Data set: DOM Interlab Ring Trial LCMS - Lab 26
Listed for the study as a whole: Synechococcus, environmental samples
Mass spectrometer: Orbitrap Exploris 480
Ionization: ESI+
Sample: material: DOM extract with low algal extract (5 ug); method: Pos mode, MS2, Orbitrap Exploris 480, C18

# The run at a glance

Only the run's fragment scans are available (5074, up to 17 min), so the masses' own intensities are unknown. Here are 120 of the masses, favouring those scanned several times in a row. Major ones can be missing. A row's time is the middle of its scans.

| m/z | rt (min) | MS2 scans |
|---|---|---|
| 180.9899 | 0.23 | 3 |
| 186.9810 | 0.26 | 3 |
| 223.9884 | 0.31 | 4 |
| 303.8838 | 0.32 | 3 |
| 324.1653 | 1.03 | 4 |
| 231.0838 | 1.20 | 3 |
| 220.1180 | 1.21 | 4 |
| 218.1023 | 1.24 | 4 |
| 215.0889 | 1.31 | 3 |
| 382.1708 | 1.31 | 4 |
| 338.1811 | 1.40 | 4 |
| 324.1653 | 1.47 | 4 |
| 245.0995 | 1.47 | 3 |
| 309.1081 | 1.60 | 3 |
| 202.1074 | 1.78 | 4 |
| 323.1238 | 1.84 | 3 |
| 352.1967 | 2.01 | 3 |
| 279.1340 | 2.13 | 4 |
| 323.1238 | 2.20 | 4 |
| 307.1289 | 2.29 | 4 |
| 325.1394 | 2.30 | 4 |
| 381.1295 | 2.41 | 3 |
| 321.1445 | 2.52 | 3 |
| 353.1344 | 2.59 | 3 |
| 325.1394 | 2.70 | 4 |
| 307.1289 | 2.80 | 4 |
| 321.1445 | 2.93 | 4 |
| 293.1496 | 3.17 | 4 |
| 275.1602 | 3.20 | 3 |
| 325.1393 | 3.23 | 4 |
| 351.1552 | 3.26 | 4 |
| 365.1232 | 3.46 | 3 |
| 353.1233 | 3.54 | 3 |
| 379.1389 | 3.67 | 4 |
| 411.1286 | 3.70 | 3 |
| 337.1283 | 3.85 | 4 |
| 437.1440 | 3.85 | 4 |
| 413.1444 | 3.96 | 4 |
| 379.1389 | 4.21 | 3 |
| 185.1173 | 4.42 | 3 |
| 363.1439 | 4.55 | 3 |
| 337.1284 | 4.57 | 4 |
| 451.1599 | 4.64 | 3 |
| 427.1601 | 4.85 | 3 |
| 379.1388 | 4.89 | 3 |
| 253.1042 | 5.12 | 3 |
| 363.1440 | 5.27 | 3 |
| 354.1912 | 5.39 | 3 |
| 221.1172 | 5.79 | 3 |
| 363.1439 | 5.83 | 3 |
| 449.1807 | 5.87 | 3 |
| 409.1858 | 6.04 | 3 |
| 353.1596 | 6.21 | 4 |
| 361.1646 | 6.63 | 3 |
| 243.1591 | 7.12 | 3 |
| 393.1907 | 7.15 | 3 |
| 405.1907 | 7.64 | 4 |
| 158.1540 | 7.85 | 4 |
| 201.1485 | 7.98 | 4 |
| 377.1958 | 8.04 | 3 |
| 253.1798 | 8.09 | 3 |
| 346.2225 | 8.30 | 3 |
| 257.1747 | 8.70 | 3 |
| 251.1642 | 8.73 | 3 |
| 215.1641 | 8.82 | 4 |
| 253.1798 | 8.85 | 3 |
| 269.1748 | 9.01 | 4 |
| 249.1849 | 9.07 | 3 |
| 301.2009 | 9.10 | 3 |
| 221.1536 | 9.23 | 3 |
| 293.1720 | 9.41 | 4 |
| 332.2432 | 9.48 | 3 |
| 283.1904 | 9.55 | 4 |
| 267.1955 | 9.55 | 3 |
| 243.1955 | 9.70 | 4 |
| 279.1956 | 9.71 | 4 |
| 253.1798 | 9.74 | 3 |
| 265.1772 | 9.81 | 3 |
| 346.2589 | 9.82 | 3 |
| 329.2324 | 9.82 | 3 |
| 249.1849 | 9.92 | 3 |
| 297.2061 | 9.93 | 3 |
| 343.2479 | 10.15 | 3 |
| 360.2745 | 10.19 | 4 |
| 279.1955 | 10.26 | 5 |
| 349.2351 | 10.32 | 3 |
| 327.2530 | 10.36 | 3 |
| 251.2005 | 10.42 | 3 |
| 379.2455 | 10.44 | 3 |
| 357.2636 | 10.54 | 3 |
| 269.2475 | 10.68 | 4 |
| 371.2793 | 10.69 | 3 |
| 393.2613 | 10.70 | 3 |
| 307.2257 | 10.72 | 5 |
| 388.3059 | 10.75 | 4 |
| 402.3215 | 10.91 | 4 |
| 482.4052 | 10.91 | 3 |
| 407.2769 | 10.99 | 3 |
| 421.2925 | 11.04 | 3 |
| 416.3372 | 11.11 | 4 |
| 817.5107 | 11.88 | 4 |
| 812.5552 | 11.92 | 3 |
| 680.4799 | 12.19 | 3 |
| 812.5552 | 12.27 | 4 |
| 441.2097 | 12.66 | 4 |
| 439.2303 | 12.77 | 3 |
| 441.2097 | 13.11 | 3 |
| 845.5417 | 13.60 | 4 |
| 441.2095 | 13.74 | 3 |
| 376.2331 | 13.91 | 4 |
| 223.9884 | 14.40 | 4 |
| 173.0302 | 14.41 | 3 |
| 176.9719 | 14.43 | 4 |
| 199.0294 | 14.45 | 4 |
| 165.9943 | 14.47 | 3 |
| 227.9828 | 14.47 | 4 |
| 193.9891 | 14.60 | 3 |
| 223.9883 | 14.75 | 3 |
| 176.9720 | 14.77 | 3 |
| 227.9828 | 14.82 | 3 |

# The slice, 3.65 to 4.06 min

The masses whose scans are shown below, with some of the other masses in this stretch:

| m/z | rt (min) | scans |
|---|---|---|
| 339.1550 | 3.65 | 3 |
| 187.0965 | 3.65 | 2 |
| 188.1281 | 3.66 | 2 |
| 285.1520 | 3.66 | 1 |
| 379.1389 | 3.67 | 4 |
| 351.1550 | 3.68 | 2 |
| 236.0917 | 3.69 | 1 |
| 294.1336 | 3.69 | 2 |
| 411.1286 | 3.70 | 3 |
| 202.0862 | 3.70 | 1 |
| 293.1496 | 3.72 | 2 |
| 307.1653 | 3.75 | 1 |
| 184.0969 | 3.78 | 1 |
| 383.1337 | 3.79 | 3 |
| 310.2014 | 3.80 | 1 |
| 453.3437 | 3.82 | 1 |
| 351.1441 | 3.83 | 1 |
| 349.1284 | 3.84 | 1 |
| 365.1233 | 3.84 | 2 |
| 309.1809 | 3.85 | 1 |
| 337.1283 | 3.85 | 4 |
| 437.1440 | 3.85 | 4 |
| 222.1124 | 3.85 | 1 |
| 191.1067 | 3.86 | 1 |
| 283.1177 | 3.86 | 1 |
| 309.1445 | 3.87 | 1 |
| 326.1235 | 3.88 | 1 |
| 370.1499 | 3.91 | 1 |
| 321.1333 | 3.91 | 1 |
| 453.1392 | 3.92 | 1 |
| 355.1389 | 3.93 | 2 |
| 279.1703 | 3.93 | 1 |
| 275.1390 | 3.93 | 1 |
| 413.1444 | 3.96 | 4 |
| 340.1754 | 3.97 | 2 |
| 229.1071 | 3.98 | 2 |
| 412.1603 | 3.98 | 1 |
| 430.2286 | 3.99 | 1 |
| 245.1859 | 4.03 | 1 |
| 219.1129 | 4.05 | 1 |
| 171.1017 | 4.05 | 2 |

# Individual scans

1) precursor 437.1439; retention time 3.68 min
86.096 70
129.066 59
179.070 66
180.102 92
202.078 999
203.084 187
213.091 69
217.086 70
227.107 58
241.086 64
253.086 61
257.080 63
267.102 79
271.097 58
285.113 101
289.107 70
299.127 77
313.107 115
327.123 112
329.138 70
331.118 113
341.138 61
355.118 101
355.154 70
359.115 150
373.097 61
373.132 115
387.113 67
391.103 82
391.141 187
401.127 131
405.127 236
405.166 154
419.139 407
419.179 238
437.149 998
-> Small ions: 129.066 C5H9N2O2+, 86.096 C5H12N+.

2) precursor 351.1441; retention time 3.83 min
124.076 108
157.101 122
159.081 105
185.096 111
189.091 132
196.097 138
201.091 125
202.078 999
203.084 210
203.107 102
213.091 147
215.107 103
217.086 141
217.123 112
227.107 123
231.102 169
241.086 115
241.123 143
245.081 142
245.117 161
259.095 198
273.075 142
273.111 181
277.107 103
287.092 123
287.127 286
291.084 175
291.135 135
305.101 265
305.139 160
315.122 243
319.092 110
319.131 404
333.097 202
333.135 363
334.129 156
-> Best ion formula, uncertain: C18H23O7+. This ion alone may not settle the call.
Peak formulas, by exact mass: 157.101 C12H13+; 159.081 C11H11O+; 185.096 C13H13O+; 189.091 C12H13O2+; 201.091 C13H13O2+; 203.107 C13H15O2+; 213.091 C14H13O2+; 215.107 C14H15O2+; 217.086 C13H13O3+; 217.123 C14H17O2+; 227.107 C15H15O2+; 231.102 C14H15O3+; 241.086 C15H13O3+; 241.123 C16H17O2+; 245.081 C14H13O4+; 245.117 C15H17O3+; 273.075 C15H13O5+; 277.107 C15H17O5+; 287.092 C16H15O5+; 287.127 C17H19O4+; 305.101 C16H17O6+; 305.139 C17H21O5+; 315.122 C18H19O5+

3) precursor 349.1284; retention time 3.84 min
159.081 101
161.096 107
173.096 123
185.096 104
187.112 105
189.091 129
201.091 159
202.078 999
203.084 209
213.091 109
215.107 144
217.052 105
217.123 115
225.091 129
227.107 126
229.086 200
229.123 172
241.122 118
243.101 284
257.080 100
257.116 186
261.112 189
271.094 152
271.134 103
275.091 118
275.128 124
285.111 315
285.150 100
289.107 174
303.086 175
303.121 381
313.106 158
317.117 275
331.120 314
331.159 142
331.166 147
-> Losses from the precursor: 2 H2O to 313.106, C2H6O to 303.086, C2H4O2 to 289.107, C2H2O3 to 275.128.

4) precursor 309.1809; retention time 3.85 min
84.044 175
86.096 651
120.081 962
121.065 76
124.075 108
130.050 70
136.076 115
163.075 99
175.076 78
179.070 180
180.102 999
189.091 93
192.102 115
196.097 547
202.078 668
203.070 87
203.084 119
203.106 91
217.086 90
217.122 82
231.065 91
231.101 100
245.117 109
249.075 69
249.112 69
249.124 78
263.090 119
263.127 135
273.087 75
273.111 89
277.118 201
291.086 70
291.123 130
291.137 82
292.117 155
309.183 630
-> C16H25N2O4+; most likely C16H24N2O4 as [M+H]+. No structure assigned.
Peak formulas, by exact mass: 84.044 C4H6NO+; 86.096 C5H12N+; 120.081 C8H10N+; 121.065 C8H9O+; 124.075 C7H10NO+; 130.050 C5H8NO3+; 136.076 C8H10NO+; 163.075 C10H11O2+; 175.076 C11H11O2+; 179.070 C10H11O3+; 180.102 C10H14NO2+; 189.091 C12H13O2+; 192.102 C11H14NO2+; 196.097 C10H14NO3+; 203.106 C13H15O2+; 217.086 C13H13O3+; 217.122 C14H17O2+; 231.101 C14H15O3+; 245.117 C15H17O3+; 249.112 C14H17O4+; 249.124 C13H17N2O3+; 309.183 precursor

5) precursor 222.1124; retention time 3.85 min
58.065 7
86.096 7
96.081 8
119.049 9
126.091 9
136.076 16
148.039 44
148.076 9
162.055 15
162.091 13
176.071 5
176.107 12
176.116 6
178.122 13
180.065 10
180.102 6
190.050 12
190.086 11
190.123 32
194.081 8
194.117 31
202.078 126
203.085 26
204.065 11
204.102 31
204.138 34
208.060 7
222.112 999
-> C12H16NO3+; most likely C12H15NO3 as [M+H]+. No structure assigned.

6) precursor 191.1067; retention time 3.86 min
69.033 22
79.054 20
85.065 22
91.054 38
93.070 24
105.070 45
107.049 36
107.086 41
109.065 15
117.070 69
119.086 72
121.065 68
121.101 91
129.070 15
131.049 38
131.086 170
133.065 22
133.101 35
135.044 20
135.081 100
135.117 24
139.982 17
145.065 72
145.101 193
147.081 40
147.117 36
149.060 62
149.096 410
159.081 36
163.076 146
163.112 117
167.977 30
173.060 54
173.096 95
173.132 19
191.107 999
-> Composition C12H15O2+; not identified further.
Peak formulas, by exact mass: 69.033 C4H5O+; 79.054 C6H7+; 85.065 C5H9O+; 91.054 C7H7+; 93.070 C7H9+; 105.070 C8H9+; 107.049 C7H7O+; 107.086 C8H11+; 117.070 C9H9+; 119.086 C9H11+; 121.065 C8H9O+; 121.101 C9H13+; 131.049 C9H7O+; 131.086 C10H11+; 133.065 C9H9O+; 133.101 C10H13+; 135.044 C8H7O2+; 135.081 C9H11O+; 135.117 C10H15+; 145.065 C10H9O+; 145.101 C11H13+; 147.081 C10H11O+; 147.117 C11H15+; 149.060 C9H9O2+; 149.096 C10H13O+; 159.081 C11H11O+; 163.076 C10H11O2+; 163.112 C11H15O+; 173.096 C12H13O+; 191.107 precursor

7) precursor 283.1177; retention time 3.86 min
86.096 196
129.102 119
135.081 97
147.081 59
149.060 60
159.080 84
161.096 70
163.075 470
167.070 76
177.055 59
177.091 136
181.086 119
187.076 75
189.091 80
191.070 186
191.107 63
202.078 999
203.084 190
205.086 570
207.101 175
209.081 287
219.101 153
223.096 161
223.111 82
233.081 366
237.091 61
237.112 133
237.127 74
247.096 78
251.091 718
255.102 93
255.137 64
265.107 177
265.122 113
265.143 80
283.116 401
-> Losses from the precursor: H2O to 265.107, CH4O to 251.091, C2H4O2 to 223.096, CH2O2 + H2O to 219.101. Small ions: 167.070 C9H11O3+, 135.081 C9H11O+, 129.102 C6H13N2O+, 86.096 C5H12N+. Commonly read as 86.096 (leucine or isoleucine immonium), though other structures fit.

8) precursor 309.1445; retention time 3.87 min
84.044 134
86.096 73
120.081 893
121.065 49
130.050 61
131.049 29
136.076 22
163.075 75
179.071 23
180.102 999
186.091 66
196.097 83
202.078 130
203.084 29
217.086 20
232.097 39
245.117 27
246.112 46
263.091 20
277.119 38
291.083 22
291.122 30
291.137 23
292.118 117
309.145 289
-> C15H21N2O5+; most likely C15H20N2O5 as [M+H]+. No structure assigned. Class: Carboxylic acids and derivatives.
Peak formulas, by exact mass: 84.044 C4H6NO+; 86.096 C5H12N+; 120.081 C8H10N+; 121.065 C8H9O+; 130.050 C5H8NO3+; 163.075 C10H11O2+; 180.102 C10H14NO2+; 186.091 C12H12NO+; 196.097 C10H14NO3+; 246.112 C14H16NO3+; 292.118 C15H18NO5+; 309.145 precursor
Chance of each structure for C15H20N2O5 [M+H]+: 0.23 COC(=O)C(Cc1ccccc1)NC(=O)CCC(N)C(=O)O (in silico); 0.77 not listed

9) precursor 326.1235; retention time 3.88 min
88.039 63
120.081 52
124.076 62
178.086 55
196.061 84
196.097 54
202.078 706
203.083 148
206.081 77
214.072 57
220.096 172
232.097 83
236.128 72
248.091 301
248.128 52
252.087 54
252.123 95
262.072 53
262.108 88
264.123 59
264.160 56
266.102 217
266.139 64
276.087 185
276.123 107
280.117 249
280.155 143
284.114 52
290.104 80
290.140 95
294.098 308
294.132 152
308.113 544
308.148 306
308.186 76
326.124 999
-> Best ion formula, uncertain: C15H20NO7+.
Peak formulas, by exact mass: 88.039 C3H6NO2+; 120.081 C8H10N+; 124.076 C7H10NO+; 178.086 C10H12NO2+; 196.061 C9H10NO4+; 196.097 C10H14NO3+; 206.081 C11H12NO3+; 214.072 C9H12NO5+; 220.096 C12H14NO3+; 232.097 C13H14NO3+; 236.128 C13H18NO3+; 248.091 C13H14NO4+; 248.128 C14H18NO3+; 252.087 C12H14NO5+; 252.123 C13H18NO4+; 262.072 C13H12NO5+; 262.108 C14H16NO4+; 264.123 C14H18NO4+; 266.102 C13H16NO5+; 276.087 C14H14NO5+; 280.117 C14H18NO5+; 284.114 C13H18NO6+; 294.098 C14H16NO6+; 308.113 C15H18NO6+; 326.124 precursor

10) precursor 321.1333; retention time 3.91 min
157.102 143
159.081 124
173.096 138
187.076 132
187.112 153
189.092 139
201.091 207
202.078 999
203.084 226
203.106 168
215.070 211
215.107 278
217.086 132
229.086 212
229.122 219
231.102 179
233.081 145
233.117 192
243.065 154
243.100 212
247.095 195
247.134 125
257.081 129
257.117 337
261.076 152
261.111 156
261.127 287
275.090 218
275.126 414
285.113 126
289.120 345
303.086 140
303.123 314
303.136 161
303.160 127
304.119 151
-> C17H21O6+; most likely C17H20O6 as [M+H]+. No structure assigned.
Peak formulas, by exact mass: 157.102 C12H13+; 159.081 C11H11O+; 173.096 C12H13O+; 187.076 C12H11O2+; 187.112 C13H15O+; 189.092 C12H13O2+; 201.091 C13H13O2+; 203.106 C13H15O2+; 215.070 C13H11O3+; 215.107 C14H15O2+; 217.086 C13H13O3+; 229.086 C14H13O3+; 229.122 C15H17O2+; 231.102 C14H15O3+; 233.081 C13H13O4+; 233.117 C14H17O3+; 243.065 C14H11O4+; 247.134 C15H19O3+; 257.081 C15H13O4+; 257.117 C16H17O3+; 261.076 C14H13O5+; 261.111 C15H17O4+; 285.113 C17H17O4+; 303.123 C17H19O5+

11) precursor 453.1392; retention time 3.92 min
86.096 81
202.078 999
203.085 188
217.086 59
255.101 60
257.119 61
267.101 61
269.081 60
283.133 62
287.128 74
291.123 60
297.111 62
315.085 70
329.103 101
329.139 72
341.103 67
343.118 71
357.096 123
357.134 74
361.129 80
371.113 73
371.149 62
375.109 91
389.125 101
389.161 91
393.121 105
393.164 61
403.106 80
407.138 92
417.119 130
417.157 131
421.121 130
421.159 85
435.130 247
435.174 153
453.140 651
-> Best ion formula, uncertain: C21H25O11+.
Peak formulas, by exact mass: 217.086 C13H13O3+; 255.101 C16H15O3+; 267.101 C17H15O3+; 269.081 C16H13O4+; 283.133 C18H19O3+; 287.128 C17H19O4+; 291.123 C16H19O5+; 297.111 C18H17O4+; 315.085 C17H15O6+; 329.103 C18H17O6+; 329.139 C19H21O5+; 341.103 C19H17O6+; 343.118 C19H19O6+; 357.096 C19H17O7+; 357.134 C20H21O6+; 361.129 C19H21O7+; 371.113 C20H19O7+; 435.130 C21H23O10+; 453.140 precursor

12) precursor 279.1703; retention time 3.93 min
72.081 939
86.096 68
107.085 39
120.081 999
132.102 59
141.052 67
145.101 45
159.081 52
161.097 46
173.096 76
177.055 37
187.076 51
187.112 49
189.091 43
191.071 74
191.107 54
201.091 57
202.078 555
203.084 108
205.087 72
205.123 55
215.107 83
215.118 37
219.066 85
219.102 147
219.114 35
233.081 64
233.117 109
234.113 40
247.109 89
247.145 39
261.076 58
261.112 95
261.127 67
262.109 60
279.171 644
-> C15H23N2O3+; most likely C15H22N2O3 as [M+H]+. No structure assigned. Class: Carboxylic acids and derivatives.
Peak formulas, by exact mass: 72.081 C4H10N+; 86.096 C5H12N+; 120.081 C8H10N+; 132.102 C6H14NO2+; 145.101 C11H13+; 159.081 C11H11O+; 161.097 C11H13O+; 173.096 C12H13O+; 187.076 C12H11O2+; 187.112 C13H15O+; 189.091 C12H13O2+; 191.071 C11H11O3+; 191.107 C12H15O2+; 201.091 C13H13O2+; 205.087 C12H13O3+; 205.123 C13H17O2+; 215.107 C14H15O2+; 219.102 C13H15O3+; 233.117 C14H17O3+; 234.113 C13H16NO3+; 279.171 precursor

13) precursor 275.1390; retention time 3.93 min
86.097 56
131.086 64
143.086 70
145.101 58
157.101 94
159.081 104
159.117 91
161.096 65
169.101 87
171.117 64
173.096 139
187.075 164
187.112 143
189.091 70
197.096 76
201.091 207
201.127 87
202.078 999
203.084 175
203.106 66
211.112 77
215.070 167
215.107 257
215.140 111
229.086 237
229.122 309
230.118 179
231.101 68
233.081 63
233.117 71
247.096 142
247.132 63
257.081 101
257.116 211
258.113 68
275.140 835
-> Best ion formula, uncertain: C15H19N2O3+. This ion alone may not settle the call.

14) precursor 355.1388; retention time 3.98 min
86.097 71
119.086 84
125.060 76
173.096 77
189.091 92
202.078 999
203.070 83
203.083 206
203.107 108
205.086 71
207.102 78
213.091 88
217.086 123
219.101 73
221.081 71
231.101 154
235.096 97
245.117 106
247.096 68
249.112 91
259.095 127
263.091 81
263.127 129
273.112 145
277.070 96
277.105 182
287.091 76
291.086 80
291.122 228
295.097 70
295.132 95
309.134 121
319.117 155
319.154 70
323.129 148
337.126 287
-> C17H23O8+; most likely C17H22O8 as [M+H]+. No structure assigned.
Peak formulas, by exact mass: 119.086 C9H11+; 125.060 C7H9O2+; 173.096 C12H13O+; 189.091 C12H13O2+; 203.107 C13H15O2+; 205.086 C12H13O3+; 207.102 C12H15O3+; 213.091 C14H13O2+; 217.086 C13H13O3+; 219.101 C13H15O3+; 221.081 C12H13O4+; 231.101 C14H15O3+; 235.096 C13H15O4+; 245.117 C15H17O3+; 247.096 C14H15O4+; 249.112 C14H17O4+; 263.091 C14H15O5+; 263.127 C15H19O4+; 273.112 C16H17O4+; 277.070 C14H13O6+; 287.091 C16H15O5+; 291.086 C15H15O6+; 291.122 C16H19O5+; 309.134 C16H21O6+; 319.117 C17H19O6+

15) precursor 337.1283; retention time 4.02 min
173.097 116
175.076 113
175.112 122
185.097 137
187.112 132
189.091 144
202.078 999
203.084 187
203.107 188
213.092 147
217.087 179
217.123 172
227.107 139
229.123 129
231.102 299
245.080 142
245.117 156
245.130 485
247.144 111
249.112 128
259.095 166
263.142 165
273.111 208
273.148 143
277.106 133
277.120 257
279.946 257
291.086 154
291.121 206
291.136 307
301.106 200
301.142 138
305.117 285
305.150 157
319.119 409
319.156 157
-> Elutes with scan 14, and together they fit one molecule, C17H22O8, as [M+H]+ there and [M+H-H2O]+ here. The ion is then C17H21O7+.
Peak formulas, by exact mass: 173.097 C12H13O+; 175.076 C11H11O2+; 175.112 C12H15O+; 185.097 C13H13O+; 187.112 C13H15O+; 189.091 C12H13O2+; 203.107 C13H15O2+; 213.092 C14H13O2+; 217.087 C13H13O3+; 217.123 C14H17O2+; 227.107 C15H15O2+; 229.123 C15H17O2+; 231.102 C14H15O3+; 245.080 C14H13O4+; 245.117 C15H17O3+; 249.112 C14H17O4+; 291.086 C15H15O6+; 301.106 C17H17O5+

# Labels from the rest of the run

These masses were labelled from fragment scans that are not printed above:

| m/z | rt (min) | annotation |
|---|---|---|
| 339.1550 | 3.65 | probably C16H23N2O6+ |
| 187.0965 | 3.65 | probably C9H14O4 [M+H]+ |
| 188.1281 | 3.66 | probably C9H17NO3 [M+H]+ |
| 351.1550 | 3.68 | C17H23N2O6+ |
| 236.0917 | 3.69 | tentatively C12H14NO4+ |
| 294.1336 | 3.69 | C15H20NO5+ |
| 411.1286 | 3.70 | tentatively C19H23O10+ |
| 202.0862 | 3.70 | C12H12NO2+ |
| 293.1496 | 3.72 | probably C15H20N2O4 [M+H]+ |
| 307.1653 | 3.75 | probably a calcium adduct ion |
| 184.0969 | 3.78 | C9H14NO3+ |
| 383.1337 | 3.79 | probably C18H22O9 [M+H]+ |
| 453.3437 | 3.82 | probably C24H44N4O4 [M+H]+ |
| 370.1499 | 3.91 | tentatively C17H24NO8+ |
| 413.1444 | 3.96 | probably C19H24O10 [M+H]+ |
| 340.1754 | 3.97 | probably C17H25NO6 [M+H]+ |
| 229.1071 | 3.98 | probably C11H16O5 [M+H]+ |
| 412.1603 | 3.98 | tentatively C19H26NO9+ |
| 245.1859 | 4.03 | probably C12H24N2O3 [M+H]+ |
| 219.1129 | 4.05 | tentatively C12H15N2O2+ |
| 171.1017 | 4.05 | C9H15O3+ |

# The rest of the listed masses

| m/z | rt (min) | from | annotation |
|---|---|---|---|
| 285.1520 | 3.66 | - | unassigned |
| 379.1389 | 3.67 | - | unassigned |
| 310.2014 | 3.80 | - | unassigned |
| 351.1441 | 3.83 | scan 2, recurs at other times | tentatively C18H23O7+ (perhaps background, or a peak's tail) |
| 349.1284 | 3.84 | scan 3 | unassigned |
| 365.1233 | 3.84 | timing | probably [M+H-H2O]+ of the molecule that gives 383.1337 (C18H22O9) |
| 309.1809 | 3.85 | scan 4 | probably C16H24N2O4 [M+H]+ |
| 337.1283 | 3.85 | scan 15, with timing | probably [M+H-H2O]+ of the molecule that gives 355.1389 (C17H22O8) |
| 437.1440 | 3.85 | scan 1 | unassigned |
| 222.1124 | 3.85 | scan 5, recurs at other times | probably C12H15NO3 [M+H]+ (perhaps background, or a peak's tail) |
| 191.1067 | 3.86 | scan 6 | C12H15O2+ |
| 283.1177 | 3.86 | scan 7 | unassigned |
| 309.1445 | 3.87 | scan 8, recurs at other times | probably C15H20N2O5 [M+H]+ (perhaps background, or a peak's tail) |
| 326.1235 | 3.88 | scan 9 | tentatively C15H20NO7+ |
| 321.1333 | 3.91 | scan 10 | probably C17H20O6 [M+H]+ |
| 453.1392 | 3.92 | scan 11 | tentatively C21H25O11+ |
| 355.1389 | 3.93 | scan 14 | probably C17H22O8 [M+H]+ |
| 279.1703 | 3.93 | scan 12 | probably C15H22N2O3 [M+H]+ |
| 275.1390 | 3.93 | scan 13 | tentatively C15H19N2O3+ |
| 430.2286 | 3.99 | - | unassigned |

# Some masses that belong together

- At 3.79 min, 2 masses probably come from one molecule, C18H22O9: 383.1337 [M+H]+ and 365.1233 [M+H-H2O]+.
- At 3.93 min, 2 masses probably come from one molecule, C17H22O8: 355.1389 [M+H]+ and 337.1283 [M+H-H2O]+.